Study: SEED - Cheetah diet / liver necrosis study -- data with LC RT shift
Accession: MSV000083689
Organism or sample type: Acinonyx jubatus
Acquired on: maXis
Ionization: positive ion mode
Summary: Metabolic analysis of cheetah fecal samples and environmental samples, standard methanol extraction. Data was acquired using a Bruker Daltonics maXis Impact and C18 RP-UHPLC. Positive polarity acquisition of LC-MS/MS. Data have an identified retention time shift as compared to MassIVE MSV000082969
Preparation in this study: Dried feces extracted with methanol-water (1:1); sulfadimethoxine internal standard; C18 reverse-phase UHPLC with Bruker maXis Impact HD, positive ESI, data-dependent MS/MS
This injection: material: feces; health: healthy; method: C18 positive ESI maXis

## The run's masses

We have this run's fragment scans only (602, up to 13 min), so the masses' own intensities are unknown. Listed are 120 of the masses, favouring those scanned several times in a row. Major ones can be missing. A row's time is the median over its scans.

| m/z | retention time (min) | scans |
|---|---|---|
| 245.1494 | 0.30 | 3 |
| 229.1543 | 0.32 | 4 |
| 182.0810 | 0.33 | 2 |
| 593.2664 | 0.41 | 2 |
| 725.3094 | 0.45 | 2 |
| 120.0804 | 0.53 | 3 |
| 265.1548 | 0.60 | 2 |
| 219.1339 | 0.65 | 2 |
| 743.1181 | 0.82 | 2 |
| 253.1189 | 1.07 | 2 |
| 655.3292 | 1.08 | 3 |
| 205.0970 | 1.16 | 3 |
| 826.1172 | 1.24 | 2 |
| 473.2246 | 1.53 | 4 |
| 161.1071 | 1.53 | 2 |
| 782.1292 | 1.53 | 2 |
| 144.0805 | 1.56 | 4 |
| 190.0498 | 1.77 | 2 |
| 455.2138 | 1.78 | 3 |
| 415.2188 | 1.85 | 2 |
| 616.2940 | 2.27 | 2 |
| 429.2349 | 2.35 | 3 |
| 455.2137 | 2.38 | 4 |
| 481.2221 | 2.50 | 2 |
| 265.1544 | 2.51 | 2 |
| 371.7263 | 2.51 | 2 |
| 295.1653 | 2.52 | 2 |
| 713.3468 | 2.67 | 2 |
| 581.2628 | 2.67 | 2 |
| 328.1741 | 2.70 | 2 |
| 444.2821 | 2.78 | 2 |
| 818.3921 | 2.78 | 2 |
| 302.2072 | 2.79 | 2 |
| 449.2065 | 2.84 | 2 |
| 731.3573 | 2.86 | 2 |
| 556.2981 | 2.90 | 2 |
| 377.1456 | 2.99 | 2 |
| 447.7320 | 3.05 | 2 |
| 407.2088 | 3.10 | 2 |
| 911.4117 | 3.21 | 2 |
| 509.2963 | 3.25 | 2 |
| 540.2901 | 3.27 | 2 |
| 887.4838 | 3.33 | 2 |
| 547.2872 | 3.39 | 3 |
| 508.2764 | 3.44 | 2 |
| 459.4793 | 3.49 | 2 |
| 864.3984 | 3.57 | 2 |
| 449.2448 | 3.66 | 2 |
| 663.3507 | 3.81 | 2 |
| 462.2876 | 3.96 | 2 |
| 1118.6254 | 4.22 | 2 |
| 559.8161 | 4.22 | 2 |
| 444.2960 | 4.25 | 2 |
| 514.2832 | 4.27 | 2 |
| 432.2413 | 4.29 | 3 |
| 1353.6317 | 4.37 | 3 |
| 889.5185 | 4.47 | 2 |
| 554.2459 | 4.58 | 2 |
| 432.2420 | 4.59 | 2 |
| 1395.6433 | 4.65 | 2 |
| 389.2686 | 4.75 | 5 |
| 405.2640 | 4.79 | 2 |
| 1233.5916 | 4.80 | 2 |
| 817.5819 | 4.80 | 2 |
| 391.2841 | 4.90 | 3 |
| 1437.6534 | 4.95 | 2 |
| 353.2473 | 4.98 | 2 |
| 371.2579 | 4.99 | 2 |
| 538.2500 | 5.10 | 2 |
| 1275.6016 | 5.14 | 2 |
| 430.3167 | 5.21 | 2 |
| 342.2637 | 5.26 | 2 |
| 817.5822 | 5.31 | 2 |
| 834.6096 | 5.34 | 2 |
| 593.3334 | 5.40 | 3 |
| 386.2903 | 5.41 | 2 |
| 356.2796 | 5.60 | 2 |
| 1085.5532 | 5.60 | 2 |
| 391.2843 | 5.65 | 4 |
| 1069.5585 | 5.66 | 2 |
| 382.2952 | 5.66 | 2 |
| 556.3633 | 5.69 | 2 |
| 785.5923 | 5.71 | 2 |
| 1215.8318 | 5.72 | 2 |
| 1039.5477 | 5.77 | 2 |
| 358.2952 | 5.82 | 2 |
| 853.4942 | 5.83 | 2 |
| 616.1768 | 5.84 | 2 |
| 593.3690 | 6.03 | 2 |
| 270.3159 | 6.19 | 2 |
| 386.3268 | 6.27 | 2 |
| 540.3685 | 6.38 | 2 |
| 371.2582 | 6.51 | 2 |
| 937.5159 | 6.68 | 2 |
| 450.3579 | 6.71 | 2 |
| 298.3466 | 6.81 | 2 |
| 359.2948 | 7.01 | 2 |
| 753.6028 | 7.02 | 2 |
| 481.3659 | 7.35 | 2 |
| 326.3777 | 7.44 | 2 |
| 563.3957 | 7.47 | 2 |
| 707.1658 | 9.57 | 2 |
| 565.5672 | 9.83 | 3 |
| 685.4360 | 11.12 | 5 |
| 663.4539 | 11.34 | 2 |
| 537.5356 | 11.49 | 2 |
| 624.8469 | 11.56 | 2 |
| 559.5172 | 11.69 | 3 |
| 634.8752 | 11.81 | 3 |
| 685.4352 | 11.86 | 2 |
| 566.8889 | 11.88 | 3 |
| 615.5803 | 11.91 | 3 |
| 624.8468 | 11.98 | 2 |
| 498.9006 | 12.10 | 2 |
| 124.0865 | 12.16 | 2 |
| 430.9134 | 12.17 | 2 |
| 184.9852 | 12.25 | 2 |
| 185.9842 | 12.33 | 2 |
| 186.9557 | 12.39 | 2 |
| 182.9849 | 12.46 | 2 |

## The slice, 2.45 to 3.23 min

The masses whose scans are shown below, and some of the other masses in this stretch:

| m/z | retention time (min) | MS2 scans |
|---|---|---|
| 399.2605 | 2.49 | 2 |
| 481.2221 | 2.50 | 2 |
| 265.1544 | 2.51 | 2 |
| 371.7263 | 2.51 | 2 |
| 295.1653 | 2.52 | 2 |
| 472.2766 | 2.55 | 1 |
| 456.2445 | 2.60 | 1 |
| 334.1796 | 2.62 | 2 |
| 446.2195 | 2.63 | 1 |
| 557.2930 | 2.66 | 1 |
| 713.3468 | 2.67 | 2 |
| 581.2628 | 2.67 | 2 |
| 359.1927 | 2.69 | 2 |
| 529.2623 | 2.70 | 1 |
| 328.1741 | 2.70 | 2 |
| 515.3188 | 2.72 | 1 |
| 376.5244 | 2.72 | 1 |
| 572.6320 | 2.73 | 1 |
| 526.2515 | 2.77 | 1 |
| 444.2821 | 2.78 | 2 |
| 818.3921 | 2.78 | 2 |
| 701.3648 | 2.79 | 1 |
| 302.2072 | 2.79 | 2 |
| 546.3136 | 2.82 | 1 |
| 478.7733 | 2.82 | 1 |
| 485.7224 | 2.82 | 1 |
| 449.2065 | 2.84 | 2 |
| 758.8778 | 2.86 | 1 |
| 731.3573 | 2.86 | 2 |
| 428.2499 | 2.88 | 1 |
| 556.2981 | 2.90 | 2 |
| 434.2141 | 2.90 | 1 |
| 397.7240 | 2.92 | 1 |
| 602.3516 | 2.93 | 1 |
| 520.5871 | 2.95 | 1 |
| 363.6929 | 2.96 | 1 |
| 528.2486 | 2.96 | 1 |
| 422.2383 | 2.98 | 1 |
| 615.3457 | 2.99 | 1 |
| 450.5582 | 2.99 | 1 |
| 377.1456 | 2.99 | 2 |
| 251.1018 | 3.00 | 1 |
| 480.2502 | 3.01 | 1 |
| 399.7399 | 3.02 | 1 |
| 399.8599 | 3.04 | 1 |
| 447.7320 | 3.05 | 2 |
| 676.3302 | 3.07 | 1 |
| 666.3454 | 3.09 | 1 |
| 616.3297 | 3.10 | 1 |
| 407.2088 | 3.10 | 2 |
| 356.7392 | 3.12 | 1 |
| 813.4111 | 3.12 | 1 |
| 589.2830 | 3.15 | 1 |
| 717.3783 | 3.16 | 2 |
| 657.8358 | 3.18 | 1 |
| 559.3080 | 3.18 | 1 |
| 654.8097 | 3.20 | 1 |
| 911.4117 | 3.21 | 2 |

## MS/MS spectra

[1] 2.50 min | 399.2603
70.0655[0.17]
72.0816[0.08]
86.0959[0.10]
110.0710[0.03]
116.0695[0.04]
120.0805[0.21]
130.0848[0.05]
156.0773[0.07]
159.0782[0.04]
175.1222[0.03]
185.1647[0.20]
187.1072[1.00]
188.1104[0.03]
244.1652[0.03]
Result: C19H35N4O5+; most likely C19H34N4O5 as [M+H]+. No structure assigned.
Possible structures for C19H34N4O5 [M+H]+ (probability): CC(C)CC(N)C(=O)NC(C(=O)N1CCCC1C(=O)NC(C)C(=O)O)C(C)C (in silico): 6%; CCC(C)C(N)C(=O)NC(C(=O)N1CCCC1C(=O)NC(C)C(=O)O)C(C)C (in silico): 4%; CCC(C)C(NC(=O)C(N)C(C)C)C(=O)N1CCCC1C(=O)NC(C)C(=O)O (in silico): 4%; none of these: 86%
Peaks: 187.1072 = C8H15N2O3+; 185.1647 = C10H21N2O+; 156.0773 = C6H10N3O2+; 120.0805 = C8H10N+; 86.0959 = C5H12N+; 72.0816 = C4H10N+; 70.0655 = C4H8N+

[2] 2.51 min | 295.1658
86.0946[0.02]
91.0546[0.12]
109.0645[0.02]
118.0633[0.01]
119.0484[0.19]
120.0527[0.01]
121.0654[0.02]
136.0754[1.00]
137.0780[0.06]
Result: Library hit: H-Tyr-Leu-OH; C15H22N2O4; [M+H]+; CC(C)CC(NC(=O)C(N)Cc1ccc(O)cc1)C(=O)O. Could also be H-Tyr-Ile-OH (CCC(C)C(NC(=O)C(N)Cc1ccc(O)cc1)C(=O)O).
Peaks: 136.0754 = C8H10NO+; 121.0654 = C8H9O+; 119.0484 = C8H7O+; 91.0546 = C7H7+

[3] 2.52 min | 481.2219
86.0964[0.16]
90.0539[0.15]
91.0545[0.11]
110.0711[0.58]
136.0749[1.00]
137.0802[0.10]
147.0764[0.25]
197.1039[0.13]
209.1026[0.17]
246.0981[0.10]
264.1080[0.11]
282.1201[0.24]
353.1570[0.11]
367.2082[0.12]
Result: Low-mass fragments fit 147.0764 C5H11N2O3+, 110.0711 C5H8N3+, 91.0545 C7H7+, 86.0964 C5H12N+. Possible markers: 110.0711 (histidine immonium), 86.0964 (leucine or isoleucine immonium).

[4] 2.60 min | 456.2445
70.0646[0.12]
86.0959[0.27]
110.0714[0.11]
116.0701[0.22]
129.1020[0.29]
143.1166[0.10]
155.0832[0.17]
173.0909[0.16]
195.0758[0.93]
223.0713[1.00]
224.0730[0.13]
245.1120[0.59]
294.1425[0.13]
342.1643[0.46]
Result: Ion formula probably C20H34N5O7+. This spectrum alone may not be enough to confirm it.
Peaks: 342.1643 = C15H24N3O6+; 245.1120 = C10H17N2O5+; 223.0713 = C10H11N2O4+; 195.0758 = C9H11N2O3+; 173.0909 = C7H13N2O3+; 129.1020 = C6H13N2O+; 116.0701 = C5H10NO2+; 110.0714 = C5H8N3+; 86.0959 = C5H12N+; 70.0646 = C4H8N+

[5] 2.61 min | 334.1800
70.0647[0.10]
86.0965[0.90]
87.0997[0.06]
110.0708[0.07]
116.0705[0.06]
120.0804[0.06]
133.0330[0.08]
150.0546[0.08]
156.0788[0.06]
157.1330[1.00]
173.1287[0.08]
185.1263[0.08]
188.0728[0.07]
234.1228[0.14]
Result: [M+H]+ of C14H27N3O4S; a weak lead is Ala-Leu-Met, CSCCC(NC(=O)C(CC(C)C)NC(=O)C(C)N)C(=O)O or something close to it.
Possible structures for C14H27N3O4S [M+H]+ (probability): Ala-Leu-Met, CSCCC(NC(=O)C(CC(C)C)NC(=O)C(C)N)C(=O)O: 20%; Ala-Ile-Met, CCC(C)C(NC(=O)C(C)N)C(=O)NC(CCSC)C(=O)O: 12%; none of these: 68%
Peaks: 234.1228 = C12H16N3O2+; 188.0728 = C8H14NO2S+; 173.1287 = C8H17N2O2+; 157.1330 = C8H17N2O+; 150.0546 = C8H8NO2+; 120.0804 = C8H10N+; 116.0705 = C5H10NO2+; 110.0708 = C5H8N3+; 86.0965 = C5H12N+; 70.0647 = C4H8N+

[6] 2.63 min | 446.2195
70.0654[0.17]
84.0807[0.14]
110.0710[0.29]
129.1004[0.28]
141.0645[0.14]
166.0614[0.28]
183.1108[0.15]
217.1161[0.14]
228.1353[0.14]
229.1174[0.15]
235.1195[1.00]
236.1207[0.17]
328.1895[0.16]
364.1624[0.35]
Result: Low-mass fragments fit 110.0710 C5H8N3+, 84.0807 C5H10N+, 70.0654 C4H8N+. Possible markers: 110.0710 (histidine immonium), 70.0654 (proline immonium).

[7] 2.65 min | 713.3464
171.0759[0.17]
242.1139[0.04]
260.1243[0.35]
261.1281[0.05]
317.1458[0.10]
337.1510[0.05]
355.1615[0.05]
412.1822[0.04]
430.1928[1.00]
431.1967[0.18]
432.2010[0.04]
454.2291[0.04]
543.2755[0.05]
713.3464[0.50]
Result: Ion formula probably C30H49N8O12+. Likely class: Polypeptides.
Peaks: 713.3464 = C30H49N8O12+ precursor; 543.2755 = C23H39N6O9+; 454.2291 = C20H32N5O7+; 430.1928 = C17H28N5O8+; 412.1822 = C17H26N5O7+; 171.0759 = C7H11N2O3+

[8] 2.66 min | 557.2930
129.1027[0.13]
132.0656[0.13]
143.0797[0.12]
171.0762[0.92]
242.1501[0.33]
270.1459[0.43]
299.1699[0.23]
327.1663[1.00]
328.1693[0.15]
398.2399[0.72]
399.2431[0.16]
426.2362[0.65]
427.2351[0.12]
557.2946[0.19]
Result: Tentative formulas, best first: C24H41N6O9+ 0.12. Low-mass fragments fit 171.0762 C7H11N2O3+, 132.0656 C5H10NO3+.

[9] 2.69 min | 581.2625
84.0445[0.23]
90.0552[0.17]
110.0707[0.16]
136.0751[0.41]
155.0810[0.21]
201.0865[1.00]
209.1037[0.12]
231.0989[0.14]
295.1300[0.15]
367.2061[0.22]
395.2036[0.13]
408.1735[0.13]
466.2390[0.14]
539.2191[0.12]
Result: Low-mass fragments fit 155.0810 C7H11N2O2+, 136.0751 C8H10NO+, 110.0707 C5H8N3+, 90.0552 C3H8NO2+, 84.0445 C4H6NO+. Possible markers: 136.0751 (tyrosine immonium), 110.0707 (histidine immonium), 84.0445 (glutamate or glutamine fragment).

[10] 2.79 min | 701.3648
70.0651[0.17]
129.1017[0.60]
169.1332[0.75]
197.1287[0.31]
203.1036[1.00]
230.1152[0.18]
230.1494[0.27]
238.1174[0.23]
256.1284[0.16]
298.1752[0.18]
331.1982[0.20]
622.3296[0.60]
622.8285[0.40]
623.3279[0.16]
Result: Low-mass fragments fit 169.1332 C9H17N2O+, 129.1017 C6H13N2O+, 70.0651 C4H8N+. Possible markers: 70.0651 (proline immonium).

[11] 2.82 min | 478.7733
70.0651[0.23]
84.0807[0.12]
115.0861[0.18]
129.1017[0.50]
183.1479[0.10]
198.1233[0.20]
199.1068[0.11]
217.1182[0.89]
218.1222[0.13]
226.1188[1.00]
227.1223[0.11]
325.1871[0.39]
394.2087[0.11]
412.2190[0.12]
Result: Low-mass fragments fit 129.1017 C6H13N2O+, 115.0861 C5H11N2O+, 84.0807 C5H10N+, 70.0651 C4H8N+. Possible markers: 70.0651 (proline immonium).

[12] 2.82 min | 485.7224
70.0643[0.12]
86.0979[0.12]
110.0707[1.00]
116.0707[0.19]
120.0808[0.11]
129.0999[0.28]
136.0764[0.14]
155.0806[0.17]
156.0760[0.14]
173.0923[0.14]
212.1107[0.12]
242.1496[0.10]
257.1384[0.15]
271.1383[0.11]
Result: Low-mass fragments fit 173.0923 C7H13N2O3+, 156.0760 C6H10N3O2+, 120.0808 C8H10N+, 116.0707 C5H10NO2+, 110.0707 C5H8N3+. Possible markers: 110.0707 (histidine immonium).

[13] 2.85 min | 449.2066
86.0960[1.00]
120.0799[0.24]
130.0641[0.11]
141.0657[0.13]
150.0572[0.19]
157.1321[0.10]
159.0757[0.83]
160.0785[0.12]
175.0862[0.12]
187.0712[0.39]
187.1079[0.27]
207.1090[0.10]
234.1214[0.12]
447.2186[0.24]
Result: C18H33N4O7S+; most likely C18H32N4O7S as [M+H]+. No structure assigned.
Peaks: 207.1090 = C6H15N4O4+; 187.1079 = C8H15N2O3+; 187.0712 = C7H11N2O4+; 175.0862 = C10H11N2O+; 159.0757 = C6H11N2O3+; 150.0572 = C5H12NO2S+; 141.0657 = C6H9N2O2+; 130.0641 = C9H8N+; 120.0799 = C8H10N+; 86.0960 = C5H12N+

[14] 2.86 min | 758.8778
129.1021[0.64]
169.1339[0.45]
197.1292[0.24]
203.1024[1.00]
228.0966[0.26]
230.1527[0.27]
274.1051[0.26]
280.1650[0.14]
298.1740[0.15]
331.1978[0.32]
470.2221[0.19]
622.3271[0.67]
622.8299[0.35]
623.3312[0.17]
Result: Low-mass fragments fit 129.1021 C6H13N2O+.

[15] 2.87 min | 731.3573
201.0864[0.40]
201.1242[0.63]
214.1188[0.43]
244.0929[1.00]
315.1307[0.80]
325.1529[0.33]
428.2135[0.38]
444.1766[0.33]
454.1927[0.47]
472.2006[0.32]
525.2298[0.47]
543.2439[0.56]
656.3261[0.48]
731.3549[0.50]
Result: C30H51N8O13+; most likely C30H50N8O13 as [M+H]+. No structure assigned.
Peaks: 731.3549 = C30H51N8O13+ precursor; 472.2006 = C18H34NO13+; 454.1927 = C19H28N5O8+; 444.1766 = C24H28O8+•; 428.2135 = C18H30N5O7+; 315.1307 = C13H15N8O2+; 214.1188 = C9H16N3O3+; 201.0864 = C8H13N2O4+

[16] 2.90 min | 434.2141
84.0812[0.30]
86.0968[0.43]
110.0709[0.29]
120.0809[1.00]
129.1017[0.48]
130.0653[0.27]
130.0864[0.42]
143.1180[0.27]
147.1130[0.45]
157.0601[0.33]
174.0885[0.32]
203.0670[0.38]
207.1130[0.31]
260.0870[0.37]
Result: Low-mass fragments fit 157.0601 C6H9N2O3+, 147.1130 C6H15N2O2+, 143.1180 C7H15N2O+, 130.0864 C6H12NO2+, 130.0653 C9H8N+, 129.1017 C6H13N2O+, 120.0809 C8H10N+, 110.0709 C5H8N3+, 86.0968 C5H12N+. Possible markers: 130.0653 (indole methylene), 120.0809 (phenylalanine immonium), 110.0709 (histidine immonium).

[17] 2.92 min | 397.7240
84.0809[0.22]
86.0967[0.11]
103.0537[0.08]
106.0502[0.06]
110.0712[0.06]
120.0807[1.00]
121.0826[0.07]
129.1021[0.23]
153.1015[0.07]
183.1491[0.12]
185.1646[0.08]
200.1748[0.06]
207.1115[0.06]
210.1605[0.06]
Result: Low-mass fragments fit 153.1015 C8H13N2O+, 129.1021 C6H13N2O+, 120.0807 C8H10N+, 110.0712 C5H8N3+, 106.0502 C3H8NO3+, 103.0537 C8H7+, 86.0967 C5H12N+, 84.0809 C5H10N+. Possible markers: 120.0807 (phenylalanine immonium), 84.0809 (lysine or pipecolate immonium).

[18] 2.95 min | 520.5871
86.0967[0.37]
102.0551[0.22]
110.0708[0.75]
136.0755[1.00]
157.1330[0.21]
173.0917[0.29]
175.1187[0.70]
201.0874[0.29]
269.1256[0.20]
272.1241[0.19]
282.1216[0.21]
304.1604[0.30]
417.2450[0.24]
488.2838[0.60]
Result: Low-mass fragments fit 173.0917 C7H13N2O3+, 157.1330 C8H17N2O+, 136.0755 C8H10NO+, 110.0708 C5H8N3+, 102.0551 C4H8NO2+, 86.0967 C5H12N+. Possible markers: 136.0755 (tyrosine immonium), 110.0708 (histidine immonium), 86.0967 (leucine or isoleucine immonium).

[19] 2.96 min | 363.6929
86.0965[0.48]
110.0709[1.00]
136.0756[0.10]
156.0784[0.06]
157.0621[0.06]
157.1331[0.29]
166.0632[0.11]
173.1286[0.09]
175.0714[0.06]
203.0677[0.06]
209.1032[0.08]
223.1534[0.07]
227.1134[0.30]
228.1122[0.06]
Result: Low-mass fragments fit 157.1331 C8H17N2O+, 136.0756 C8H10NO+, 110.0709 C5H8N3+, 86.0965 C5H12N+. Possible markers: 110.0709 (histidine immonium), 86.0965 (leucine or isoleucine immonium).

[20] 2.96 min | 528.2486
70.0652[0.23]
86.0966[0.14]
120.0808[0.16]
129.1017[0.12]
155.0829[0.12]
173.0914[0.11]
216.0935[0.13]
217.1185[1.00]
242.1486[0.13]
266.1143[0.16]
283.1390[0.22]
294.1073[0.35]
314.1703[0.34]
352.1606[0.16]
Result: Tentative formulas, best first: C23H38N5O7S+ 0.09. Low-mass fragments fit 173.0914 C7H13N2O3+, 129.1017 C6H13N2O+, 120.0808 C8H10N+, 86.0966 C5H12N+, 70.0652 C4H8N+. Possible markers: 120.0808 (phenylalanine immonium), 70.0652 (proline immonium).

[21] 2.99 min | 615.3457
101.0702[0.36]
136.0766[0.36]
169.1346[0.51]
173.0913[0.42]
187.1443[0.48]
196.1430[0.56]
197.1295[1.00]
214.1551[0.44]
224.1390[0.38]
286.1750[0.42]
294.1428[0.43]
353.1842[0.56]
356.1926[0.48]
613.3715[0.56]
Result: C26H47N8O9+; most likely C26H46N8O9 as [M+H]+. No structure assigned.
Peaks: 356.1926 = C15H26N5O5+; 294.1428 = C12H18N6O3+•; 286.1750 = C13H24N3O4+; 224.1390 = C11H18N3O2+; 214.1551 = C10H20N3O2+; 196.1430 = C8H16N6+•; 187.1443 = C9H19N2O2+; 173.0913 = C7H13N2O3+; 101.0702 = C4H9N2O+

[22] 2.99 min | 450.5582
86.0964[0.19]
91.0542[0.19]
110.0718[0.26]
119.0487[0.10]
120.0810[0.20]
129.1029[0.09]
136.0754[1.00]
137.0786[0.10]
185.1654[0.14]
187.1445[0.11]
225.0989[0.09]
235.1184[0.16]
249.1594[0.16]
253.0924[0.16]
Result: Low-mass fragments fit 136.0754 C8H10NO+, 120.0810 C8H10N+, 91.0542 C7H7+, 86.0964 C5H12N+. Possible markers: 136.0754 (tyrosine immonium), 120.0810 (phenylalanine immonium), 91.0542 (benzyl or tropylium).

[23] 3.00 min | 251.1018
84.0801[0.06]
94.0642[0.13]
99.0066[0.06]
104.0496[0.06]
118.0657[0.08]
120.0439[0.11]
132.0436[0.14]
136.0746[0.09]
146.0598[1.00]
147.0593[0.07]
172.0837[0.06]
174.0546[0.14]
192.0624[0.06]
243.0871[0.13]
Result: Likely 2-acetamido-4-(2-aminophenyl)-4-oxobutanoic acid, CC(=O)NC(CC(=O)c1ccccc1N)C(=O)O (C12H14N2O4, [M+H]+). Likely class: Organooxygen compounds.
Possible structures for C12H14N2O4 [M+H]+ (probability): 2-acetamido-4-(2-aminophenyl)-4-oxobutanoic acid, CC(=O)NC(CC(=O)c1ccccc1N)C(=O)O: 82%; none of these: 18%
Peaks: 174.0546 = C10H8NO2+ loss of C2H7NO2; 146.0598 = C9H8NO+; 136.0746 = C8H10NO+ from *CC(=O)c1ccccc1N; 132.0436 = C8H6NO+; 120.0439 = C7H6NO+ from *C(=O)c1ccccc1N; 118.0657 = C8H8N+; 104.0496 = C7H6N+; 99.0066 = C4H3O3+; 94.0642 = C6H8N+ from *c1ccccc1N; 84.0801 = C5H10N+

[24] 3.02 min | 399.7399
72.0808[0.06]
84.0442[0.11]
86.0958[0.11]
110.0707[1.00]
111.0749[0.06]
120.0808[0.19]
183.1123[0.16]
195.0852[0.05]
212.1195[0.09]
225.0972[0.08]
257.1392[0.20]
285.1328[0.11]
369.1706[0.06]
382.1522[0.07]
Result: Low-mass fragments fit 120.0808 C8H10N+, 110.0707 C5H8N3+, 86.0958 C5H12N+, 84.0442 C4H6NO+, 72.0808 C4H10N+. Possible markers: 120.0808 (phenylalanine immonium), 110.0707 (histidine immonium).

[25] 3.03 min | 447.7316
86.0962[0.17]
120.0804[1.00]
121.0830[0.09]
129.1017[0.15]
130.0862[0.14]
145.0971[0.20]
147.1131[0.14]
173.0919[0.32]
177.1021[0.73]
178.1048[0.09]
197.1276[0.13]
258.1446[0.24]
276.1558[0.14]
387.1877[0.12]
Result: Low-mass fragments fit 173.0919 C7H13N2O3+, 145.0971 C6H13N2O2+, 130.0862 C6H12NO2+, 129.1017 C6H13N2O+, 120.0804 C8H10N+, 86.0962 C5H12N+. Possible markers: 120.0804 (phenylalanine immonium), 86.0962 (leucine or isoleucine immonium).

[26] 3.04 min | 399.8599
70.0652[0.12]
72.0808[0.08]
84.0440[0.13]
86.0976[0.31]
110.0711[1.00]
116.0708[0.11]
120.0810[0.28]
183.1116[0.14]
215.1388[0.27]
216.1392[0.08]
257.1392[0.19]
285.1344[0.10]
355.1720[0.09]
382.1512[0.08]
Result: Low-mass fragments fit 120.0810 C8H10N+, 116.0708 C5H10NO2+, 110.0711 C5H8N3+, 84.0440 C4H6NO+, 72.0808 C4H10N+, 70.0652 C4H8N+. Possible markers: 120.0810 (phenylalanine immonium), 110.0711 (histidine immonium).

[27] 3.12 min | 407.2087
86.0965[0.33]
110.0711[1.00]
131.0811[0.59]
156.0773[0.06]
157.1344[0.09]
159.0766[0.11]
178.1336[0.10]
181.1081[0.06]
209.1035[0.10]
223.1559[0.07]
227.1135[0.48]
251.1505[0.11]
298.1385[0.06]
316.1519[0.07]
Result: Low-mass fragments fit 159.0766 C6H11N2O3+, 131.0811 C5H11N2O2+, 110.0711 C5H8N3+, 86.0965 C5H12N+. Possible markers: 110.0711 (histidine immonium), 86.0965 (leucine or isoleucine immonium).

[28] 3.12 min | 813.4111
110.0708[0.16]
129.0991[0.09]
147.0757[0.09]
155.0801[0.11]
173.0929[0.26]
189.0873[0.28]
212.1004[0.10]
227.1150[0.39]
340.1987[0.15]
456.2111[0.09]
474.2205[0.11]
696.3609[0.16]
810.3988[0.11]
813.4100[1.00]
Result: Low-mass fragments fit 147.0757 C5H11N2O3+, 110.0708 C5H8N3+. Possible markers: 110.0708 (histidine immonium).

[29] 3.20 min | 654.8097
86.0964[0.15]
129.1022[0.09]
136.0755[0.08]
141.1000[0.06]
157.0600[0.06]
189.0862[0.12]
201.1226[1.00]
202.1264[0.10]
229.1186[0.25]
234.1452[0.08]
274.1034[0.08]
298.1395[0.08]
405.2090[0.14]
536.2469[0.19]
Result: Low-mass fragments fit 157.0600 C6H9N2O3+, 136.0755 C8H10NO+, 129.1022 C6H13N2O+, 86.0964 C5H12N+.

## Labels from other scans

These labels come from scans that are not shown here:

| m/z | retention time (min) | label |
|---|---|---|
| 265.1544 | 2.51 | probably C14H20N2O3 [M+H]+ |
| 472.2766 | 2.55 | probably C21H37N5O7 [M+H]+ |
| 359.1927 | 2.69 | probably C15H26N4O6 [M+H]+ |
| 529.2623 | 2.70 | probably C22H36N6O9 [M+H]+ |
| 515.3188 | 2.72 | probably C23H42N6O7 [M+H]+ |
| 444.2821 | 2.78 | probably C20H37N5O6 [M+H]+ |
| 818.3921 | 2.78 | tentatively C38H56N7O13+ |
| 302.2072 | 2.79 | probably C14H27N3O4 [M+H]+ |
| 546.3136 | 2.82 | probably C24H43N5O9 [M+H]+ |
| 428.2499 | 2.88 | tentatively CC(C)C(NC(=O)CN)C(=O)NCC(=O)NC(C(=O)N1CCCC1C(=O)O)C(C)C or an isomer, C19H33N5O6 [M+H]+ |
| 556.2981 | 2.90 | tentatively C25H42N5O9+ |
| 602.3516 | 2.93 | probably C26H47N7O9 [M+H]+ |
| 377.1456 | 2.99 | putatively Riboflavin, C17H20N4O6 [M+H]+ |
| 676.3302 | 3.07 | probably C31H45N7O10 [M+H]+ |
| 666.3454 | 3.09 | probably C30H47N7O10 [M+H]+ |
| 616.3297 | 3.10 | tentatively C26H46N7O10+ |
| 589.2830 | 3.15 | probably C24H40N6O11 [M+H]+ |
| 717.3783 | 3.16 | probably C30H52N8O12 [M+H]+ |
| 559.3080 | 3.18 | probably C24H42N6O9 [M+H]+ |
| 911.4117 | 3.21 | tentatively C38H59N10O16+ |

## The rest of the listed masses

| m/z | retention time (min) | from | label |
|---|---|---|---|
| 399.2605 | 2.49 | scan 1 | probably C19H34N4O5 [M+H]+ |
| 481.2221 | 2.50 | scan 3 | not assigned |
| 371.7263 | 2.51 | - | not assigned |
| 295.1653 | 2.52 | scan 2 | putatively H-Tyr-Leu-OH or an isomer, C15H22N2O4 [M+H]+ |
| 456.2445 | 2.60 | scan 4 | tentatively C20H34N5O7+ |
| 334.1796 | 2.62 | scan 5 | tentatively Ala-Leu-Met or an isomer, C14H27N3O4S [M+H]+ |
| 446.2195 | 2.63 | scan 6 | not assigned |
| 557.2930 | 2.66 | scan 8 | not assigned |
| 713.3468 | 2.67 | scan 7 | tentatively C30H49N8O12+ |
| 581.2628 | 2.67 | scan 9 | not assigned |
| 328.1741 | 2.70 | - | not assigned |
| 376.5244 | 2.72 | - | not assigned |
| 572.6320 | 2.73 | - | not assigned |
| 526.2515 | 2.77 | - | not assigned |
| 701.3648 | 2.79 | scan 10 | not assigned |
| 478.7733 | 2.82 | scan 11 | not assigned |
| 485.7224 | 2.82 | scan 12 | not assigned |
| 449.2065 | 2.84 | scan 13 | probably C18H32N4O7S [M+H]+ |
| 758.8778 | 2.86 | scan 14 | not assigned |
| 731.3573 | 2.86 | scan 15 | probably C30H50N8O13 [M+H]+ |
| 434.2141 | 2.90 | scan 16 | not assigned |
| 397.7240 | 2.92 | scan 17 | not assigned |
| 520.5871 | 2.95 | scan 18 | not assigned |
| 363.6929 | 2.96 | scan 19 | not assigned |
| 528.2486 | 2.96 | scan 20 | not assigned |
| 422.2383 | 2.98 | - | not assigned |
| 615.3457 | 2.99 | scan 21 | probably C26H46N8O9 [M+H]+ |
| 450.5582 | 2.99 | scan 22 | not assigned |
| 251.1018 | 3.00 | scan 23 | likely 2-acetamido-4-(2-aminophenyl)-4-oxobutanoic acid, C12H14N2O4 [M+H]+ |
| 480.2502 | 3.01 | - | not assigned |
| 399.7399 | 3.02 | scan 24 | not assigned |
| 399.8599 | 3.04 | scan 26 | not assigned |
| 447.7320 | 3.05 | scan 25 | not assigned |
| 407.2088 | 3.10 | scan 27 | not assigned |
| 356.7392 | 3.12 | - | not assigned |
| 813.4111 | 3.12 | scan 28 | not assigned |
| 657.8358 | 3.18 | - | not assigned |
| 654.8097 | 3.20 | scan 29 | not assigned |